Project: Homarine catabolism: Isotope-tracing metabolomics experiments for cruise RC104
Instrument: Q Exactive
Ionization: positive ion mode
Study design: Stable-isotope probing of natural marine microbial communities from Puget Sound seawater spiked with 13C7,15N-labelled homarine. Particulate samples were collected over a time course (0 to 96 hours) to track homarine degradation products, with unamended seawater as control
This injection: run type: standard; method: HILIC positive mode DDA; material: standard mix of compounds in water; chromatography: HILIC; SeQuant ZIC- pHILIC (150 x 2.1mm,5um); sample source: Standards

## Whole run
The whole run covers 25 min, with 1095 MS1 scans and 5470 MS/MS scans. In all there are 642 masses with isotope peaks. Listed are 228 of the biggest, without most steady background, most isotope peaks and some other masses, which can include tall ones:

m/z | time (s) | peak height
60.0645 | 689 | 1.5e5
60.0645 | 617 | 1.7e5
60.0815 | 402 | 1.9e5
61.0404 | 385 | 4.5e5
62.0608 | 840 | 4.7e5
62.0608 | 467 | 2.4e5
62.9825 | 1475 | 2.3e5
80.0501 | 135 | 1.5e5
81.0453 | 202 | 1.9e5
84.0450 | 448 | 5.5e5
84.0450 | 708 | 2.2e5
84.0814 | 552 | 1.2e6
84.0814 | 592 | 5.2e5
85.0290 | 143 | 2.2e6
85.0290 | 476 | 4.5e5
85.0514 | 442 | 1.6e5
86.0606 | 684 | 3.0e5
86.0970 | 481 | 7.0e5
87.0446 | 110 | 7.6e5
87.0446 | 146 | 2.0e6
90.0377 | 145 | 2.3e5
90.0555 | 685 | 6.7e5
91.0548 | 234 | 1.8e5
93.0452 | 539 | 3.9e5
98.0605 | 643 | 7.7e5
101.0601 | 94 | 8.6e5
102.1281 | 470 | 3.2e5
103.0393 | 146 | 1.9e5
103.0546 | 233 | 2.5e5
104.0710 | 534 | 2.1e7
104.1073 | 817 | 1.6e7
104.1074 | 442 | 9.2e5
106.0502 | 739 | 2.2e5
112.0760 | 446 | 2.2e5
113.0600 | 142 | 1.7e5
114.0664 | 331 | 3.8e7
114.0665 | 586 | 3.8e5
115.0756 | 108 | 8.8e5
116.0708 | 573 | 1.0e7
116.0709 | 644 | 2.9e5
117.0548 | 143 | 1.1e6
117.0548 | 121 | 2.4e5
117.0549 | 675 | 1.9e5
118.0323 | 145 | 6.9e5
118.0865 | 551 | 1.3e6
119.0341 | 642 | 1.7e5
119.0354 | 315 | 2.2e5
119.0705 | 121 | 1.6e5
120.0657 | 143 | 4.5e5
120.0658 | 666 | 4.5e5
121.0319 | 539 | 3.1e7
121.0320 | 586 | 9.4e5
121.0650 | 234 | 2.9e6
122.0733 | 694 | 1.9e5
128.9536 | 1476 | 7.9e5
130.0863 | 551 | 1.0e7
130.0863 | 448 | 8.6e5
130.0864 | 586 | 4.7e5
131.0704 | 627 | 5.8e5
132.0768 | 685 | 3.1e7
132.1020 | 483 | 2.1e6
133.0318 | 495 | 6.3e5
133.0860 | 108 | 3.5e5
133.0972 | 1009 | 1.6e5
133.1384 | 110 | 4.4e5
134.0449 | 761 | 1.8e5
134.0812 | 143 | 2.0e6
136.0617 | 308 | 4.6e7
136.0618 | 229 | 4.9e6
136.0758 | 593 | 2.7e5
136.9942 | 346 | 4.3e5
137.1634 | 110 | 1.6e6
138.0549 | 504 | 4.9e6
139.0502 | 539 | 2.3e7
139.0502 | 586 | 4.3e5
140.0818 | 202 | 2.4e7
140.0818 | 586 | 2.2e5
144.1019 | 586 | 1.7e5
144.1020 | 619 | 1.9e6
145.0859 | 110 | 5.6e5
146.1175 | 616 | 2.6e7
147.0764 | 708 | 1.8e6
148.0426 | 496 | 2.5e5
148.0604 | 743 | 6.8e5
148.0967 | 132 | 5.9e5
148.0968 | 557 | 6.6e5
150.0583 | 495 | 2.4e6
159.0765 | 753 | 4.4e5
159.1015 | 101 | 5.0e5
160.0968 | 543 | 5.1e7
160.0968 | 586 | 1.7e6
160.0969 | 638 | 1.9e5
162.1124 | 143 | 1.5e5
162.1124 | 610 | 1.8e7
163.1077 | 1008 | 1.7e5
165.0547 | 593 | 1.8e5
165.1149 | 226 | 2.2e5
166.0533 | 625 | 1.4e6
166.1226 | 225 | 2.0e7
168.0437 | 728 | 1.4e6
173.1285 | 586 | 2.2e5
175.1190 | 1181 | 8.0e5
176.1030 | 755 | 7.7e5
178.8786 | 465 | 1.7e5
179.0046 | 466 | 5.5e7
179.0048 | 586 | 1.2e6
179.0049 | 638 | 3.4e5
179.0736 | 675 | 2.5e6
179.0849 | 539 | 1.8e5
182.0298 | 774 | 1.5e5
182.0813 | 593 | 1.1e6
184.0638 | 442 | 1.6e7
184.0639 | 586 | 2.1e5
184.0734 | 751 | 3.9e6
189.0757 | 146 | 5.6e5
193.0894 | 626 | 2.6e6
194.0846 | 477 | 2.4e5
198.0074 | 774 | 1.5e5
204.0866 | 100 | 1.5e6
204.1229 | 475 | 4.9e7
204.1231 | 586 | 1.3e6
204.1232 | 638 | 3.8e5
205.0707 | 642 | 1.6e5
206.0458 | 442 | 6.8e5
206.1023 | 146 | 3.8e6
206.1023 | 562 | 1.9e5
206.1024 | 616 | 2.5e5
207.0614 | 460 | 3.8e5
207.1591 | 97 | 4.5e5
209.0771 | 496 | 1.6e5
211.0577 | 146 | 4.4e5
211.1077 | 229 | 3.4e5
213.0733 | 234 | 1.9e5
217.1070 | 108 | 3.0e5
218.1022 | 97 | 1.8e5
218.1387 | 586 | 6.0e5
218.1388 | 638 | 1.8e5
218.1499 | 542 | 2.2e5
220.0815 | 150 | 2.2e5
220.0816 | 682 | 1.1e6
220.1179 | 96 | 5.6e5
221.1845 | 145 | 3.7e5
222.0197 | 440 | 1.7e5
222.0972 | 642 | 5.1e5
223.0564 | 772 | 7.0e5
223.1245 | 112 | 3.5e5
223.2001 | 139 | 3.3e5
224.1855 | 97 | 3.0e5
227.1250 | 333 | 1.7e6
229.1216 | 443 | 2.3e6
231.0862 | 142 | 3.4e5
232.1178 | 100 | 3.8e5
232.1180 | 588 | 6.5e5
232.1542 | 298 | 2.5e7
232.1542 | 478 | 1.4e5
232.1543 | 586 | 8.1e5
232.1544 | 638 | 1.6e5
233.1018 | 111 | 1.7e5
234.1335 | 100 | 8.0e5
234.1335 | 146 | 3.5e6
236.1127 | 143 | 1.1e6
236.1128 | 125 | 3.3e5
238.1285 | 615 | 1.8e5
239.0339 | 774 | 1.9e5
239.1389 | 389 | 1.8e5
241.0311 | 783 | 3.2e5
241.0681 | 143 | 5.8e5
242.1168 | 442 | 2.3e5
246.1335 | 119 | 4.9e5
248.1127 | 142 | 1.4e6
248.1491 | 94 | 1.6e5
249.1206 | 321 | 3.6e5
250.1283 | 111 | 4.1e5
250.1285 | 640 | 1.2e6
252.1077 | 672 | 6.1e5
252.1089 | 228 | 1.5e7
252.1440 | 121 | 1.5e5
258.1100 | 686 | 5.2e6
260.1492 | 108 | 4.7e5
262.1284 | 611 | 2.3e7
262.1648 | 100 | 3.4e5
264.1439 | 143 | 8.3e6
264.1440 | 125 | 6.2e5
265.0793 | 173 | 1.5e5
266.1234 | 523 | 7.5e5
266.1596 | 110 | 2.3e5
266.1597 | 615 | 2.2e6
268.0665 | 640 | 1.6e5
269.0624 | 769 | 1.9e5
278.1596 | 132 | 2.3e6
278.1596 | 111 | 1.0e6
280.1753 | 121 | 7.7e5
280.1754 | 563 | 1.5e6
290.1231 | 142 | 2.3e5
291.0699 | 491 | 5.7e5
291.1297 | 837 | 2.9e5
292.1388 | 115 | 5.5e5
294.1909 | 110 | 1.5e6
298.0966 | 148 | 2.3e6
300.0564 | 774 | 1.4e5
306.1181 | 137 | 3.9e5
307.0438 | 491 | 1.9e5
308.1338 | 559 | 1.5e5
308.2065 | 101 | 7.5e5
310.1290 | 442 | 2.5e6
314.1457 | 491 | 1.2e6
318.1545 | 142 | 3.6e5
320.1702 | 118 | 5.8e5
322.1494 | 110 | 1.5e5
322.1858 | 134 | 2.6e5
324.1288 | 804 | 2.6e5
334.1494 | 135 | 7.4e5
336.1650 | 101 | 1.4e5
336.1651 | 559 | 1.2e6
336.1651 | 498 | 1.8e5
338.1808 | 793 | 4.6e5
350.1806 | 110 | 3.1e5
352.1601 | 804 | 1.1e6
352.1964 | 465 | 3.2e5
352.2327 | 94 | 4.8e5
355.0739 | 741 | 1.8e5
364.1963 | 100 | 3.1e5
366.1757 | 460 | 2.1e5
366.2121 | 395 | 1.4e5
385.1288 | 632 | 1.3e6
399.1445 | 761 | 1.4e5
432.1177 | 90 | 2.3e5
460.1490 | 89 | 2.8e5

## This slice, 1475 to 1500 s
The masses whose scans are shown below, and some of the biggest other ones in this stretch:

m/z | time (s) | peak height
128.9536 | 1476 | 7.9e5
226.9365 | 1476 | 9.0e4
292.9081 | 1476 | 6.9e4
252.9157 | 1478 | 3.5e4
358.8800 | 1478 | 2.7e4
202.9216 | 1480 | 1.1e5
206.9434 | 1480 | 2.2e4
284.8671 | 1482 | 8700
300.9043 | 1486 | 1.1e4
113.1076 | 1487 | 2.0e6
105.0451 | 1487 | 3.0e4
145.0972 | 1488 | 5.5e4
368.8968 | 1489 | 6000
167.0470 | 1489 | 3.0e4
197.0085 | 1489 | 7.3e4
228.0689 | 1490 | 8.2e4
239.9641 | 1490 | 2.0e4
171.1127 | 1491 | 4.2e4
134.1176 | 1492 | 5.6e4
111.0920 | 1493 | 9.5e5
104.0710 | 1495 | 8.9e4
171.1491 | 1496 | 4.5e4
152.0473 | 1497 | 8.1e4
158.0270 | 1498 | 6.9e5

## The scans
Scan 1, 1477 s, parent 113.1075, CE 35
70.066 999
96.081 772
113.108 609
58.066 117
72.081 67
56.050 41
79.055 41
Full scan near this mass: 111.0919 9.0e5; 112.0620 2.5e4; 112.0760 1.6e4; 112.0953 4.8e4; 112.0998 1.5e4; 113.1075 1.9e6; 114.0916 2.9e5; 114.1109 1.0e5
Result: Fragments: 96.081 C6H10N+, 70.066 C4H8N+, 58.066 C3H8N+. Likely formula C6H12N2 ([M+H]+, ion C6H13N2+).

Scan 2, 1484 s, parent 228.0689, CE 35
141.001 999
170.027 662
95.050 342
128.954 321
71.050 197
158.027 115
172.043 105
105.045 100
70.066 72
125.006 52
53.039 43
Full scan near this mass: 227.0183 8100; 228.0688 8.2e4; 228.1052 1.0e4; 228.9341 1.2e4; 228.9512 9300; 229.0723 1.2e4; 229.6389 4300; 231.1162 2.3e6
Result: Likely formula C10H13NO3S ([M+H]+, ion C10H14NO3S+).
Possible structures for C10H13NO3S [M+H]+ (probability): N-(3-oxobutyl)benzenesulfonamide, CC(=O)CCNS(=O)(=O)c1ccccc1, p=0.17; other, p=0.83

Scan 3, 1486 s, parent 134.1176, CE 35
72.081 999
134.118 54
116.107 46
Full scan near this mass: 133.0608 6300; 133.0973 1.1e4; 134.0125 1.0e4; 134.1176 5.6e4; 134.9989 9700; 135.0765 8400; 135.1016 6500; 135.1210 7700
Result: Fragment formulas: 116.107 C6H14NO+, 72.081 C4H10N+. Likely formula C6H15NO2 ([M+H]+, ion C6H16NO2+).

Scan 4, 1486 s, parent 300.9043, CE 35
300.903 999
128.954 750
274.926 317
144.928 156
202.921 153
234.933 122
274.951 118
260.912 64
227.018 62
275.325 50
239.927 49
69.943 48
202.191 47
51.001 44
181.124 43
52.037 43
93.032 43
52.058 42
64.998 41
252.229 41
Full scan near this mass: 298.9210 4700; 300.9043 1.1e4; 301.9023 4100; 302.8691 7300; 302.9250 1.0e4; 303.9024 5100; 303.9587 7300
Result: Likely inorganic or metal-containing ion.

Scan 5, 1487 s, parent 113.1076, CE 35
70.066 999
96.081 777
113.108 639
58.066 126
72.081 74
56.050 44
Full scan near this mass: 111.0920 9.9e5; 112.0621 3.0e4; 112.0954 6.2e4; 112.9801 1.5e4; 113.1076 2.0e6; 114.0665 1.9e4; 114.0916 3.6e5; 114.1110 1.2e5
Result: Likely formula C6H12N2 ([M+H]+, ion C6H13N2+).

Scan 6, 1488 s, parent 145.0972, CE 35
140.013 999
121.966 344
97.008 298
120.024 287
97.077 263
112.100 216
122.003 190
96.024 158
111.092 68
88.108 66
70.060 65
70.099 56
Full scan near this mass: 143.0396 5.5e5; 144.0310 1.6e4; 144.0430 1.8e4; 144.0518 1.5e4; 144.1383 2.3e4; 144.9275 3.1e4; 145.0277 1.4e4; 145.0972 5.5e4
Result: By mass alone: 111.092 C6H11N2+, 97.077 C5H9N2+. The spectrum may be mixed.

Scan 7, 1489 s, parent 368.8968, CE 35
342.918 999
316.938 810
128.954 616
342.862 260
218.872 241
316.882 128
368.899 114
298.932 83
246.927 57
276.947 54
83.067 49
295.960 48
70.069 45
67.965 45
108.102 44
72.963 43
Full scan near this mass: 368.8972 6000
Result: Likely inorganic or metal-containing ion.

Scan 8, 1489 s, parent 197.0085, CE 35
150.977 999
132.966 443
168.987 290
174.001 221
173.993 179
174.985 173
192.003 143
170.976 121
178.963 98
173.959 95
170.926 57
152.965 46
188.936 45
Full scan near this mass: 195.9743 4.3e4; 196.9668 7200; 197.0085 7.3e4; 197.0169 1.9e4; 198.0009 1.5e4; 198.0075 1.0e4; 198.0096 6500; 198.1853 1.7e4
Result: Likely inorganic or metal-containing ion.

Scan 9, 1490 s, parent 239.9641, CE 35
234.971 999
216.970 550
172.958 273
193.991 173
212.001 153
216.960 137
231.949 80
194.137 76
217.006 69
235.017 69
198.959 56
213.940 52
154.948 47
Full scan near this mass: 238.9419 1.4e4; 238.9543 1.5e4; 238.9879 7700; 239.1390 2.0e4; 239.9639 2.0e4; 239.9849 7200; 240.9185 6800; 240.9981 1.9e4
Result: Likely inorganic or metal-containing ion.

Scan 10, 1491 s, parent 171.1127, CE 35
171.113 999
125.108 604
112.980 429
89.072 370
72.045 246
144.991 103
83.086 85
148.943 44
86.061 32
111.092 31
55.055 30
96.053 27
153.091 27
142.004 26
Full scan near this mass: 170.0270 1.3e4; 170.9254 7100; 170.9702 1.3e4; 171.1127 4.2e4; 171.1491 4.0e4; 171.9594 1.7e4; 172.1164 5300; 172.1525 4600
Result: Composition C8H15N2O2+; not identified further.

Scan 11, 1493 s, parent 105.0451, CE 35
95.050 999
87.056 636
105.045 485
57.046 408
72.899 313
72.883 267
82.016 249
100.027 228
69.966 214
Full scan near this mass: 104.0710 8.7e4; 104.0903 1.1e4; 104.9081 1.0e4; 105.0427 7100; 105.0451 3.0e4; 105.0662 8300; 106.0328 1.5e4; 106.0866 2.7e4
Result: Unknown. The spectrum may be mixed.

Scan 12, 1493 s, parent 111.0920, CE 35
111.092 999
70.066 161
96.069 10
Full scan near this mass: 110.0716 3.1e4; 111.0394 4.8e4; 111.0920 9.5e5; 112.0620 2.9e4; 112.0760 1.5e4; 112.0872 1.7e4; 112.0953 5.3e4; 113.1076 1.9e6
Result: Composition C6H11N2+; not identified further.

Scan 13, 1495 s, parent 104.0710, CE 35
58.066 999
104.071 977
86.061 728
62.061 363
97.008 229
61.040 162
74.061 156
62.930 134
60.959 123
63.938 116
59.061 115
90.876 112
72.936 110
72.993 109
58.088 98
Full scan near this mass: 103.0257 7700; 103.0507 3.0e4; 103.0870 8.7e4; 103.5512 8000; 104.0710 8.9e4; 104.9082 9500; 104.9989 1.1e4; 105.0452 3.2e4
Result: Ion formula probably C4H10NO2+.

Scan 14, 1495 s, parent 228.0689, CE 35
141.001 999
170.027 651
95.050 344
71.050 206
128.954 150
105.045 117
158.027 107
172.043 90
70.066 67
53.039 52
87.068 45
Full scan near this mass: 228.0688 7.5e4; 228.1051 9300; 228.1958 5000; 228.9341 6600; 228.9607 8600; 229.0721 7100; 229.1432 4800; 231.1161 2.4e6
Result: Likely formula C10H13NO3S ([M+H]+, ion C10H14NO3S+).
Possible structures for C10H13NO3S [M+H]+ (probability): N-(3-oxobutyl)benzenesulfonamide, CC(=O)CCNS(=O)(=O)c1ccccc1, p=0.17; other, p=0.83

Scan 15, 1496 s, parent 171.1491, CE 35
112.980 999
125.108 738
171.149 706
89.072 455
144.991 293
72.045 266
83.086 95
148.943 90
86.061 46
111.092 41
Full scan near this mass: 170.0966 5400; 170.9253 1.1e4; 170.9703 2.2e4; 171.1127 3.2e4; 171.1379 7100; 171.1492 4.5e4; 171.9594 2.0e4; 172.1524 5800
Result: Ion formula probably C9H19N2O+. This scan alone may not settle the call. The spectrum may be mixed.

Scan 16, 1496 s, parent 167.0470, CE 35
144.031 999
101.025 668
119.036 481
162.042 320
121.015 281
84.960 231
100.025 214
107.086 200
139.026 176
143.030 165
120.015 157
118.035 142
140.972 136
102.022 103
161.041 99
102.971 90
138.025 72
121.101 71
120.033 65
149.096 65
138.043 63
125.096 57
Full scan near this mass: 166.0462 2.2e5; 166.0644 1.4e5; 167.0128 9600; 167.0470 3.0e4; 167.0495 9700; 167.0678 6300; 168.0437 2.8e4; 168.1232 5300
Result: Not annotated.

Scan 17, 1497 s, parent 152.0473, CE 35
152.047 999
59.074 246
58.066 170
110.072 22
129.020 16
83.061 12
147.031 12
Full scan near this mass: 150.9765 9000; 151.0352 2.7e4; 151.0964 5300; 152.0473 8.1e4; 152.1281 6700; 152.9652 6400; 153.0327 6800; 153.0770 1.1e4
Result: Likely formula C6H11NO ([M+K]+, ion C6H11KNO+). This ion alone may not settle the call.

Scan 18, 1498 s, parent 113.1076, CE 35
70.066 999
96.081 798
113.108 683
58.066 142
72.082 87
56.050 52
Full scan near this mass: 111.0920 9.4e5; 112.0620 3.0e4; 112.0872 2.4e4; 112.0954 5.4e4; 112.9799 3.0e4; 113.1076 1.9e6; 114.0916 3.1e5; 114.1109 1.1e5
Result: Likely formula C6H12N2 ([M+H]+, ion C6H13N2+).

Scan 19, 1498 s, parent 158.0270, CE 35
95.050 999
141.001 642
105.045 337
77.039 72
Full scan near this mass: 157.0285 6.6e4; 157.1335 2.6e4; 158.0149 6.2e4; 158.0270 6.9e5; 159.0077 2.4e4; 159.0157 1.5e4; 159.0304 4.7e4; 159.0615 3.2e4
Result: Benzenesulfonamide, C6H7NO2S, [M+H]+, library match (level 2). SMILES O=S(=N)(O)c1ccccc1 Isomers are not excluded.

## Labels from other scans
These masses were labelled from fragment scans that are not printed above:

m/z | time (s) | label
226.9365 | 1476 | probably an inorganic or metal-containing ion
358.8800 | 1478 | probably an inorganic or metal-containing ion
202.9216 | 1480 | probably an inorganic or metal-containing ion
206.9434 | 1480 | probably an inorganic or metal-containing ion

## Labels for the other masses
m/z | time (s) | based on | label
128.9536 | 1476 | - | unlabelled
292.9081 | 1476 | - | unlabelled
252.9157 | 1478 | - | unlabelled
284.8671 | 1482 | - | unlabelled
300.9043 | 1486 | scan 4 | probably an inorganic or metal-containing ion
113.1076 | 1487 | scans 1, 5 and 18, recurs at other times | probably C6H12N2 [M+H]+ (perhaps background, or a peak's tail)
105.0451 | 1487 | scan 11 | unlabelled
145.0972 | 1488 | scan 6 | unlabelled
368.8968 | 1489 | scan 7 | probably an inorganic or metal-containing ion
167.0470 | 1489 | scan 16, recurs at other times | unlabelled (perhaps background, or a peak's tail)
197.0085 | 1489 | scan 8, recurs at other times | probably an inorganic or metal-containing ion (perhaps background, or a peak's tail)
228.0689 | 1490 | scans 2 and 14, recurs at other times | probably C10H13NO3S [M+H]+ (perhaps background, or a peak's tail)
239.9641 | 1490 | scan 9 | probably an inorganic or metal-containing ion
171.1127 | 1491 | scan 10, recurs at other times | C8H15N2O2+ (perhaps background, or a peak's tail)
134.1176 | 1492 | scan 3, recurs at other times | probably C6H15NO2 [M+H]+ (perhaps background, or a peak's tail)
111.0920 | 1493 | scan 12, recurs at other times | C6H11N2+ (perhaps background, or a peak's tail)
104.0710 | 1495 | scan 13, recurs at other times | tentatively C4H10NO2+ (perhaps background, or a peak's tail)
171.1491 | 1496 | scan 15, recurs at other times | tentatively C9H19N2O+ (the spectrum may be mixed) (perhaps background, or a peak's tail)
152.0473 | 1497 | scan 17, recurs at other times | probably C6H11NO [M+K]+ (perhaps background, or a peak's tail)
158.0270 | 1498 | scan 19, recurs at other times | putatively Benzenesulfonamide, C6H7NO2S [M+H]+ (perhaps background, or a peak's tail)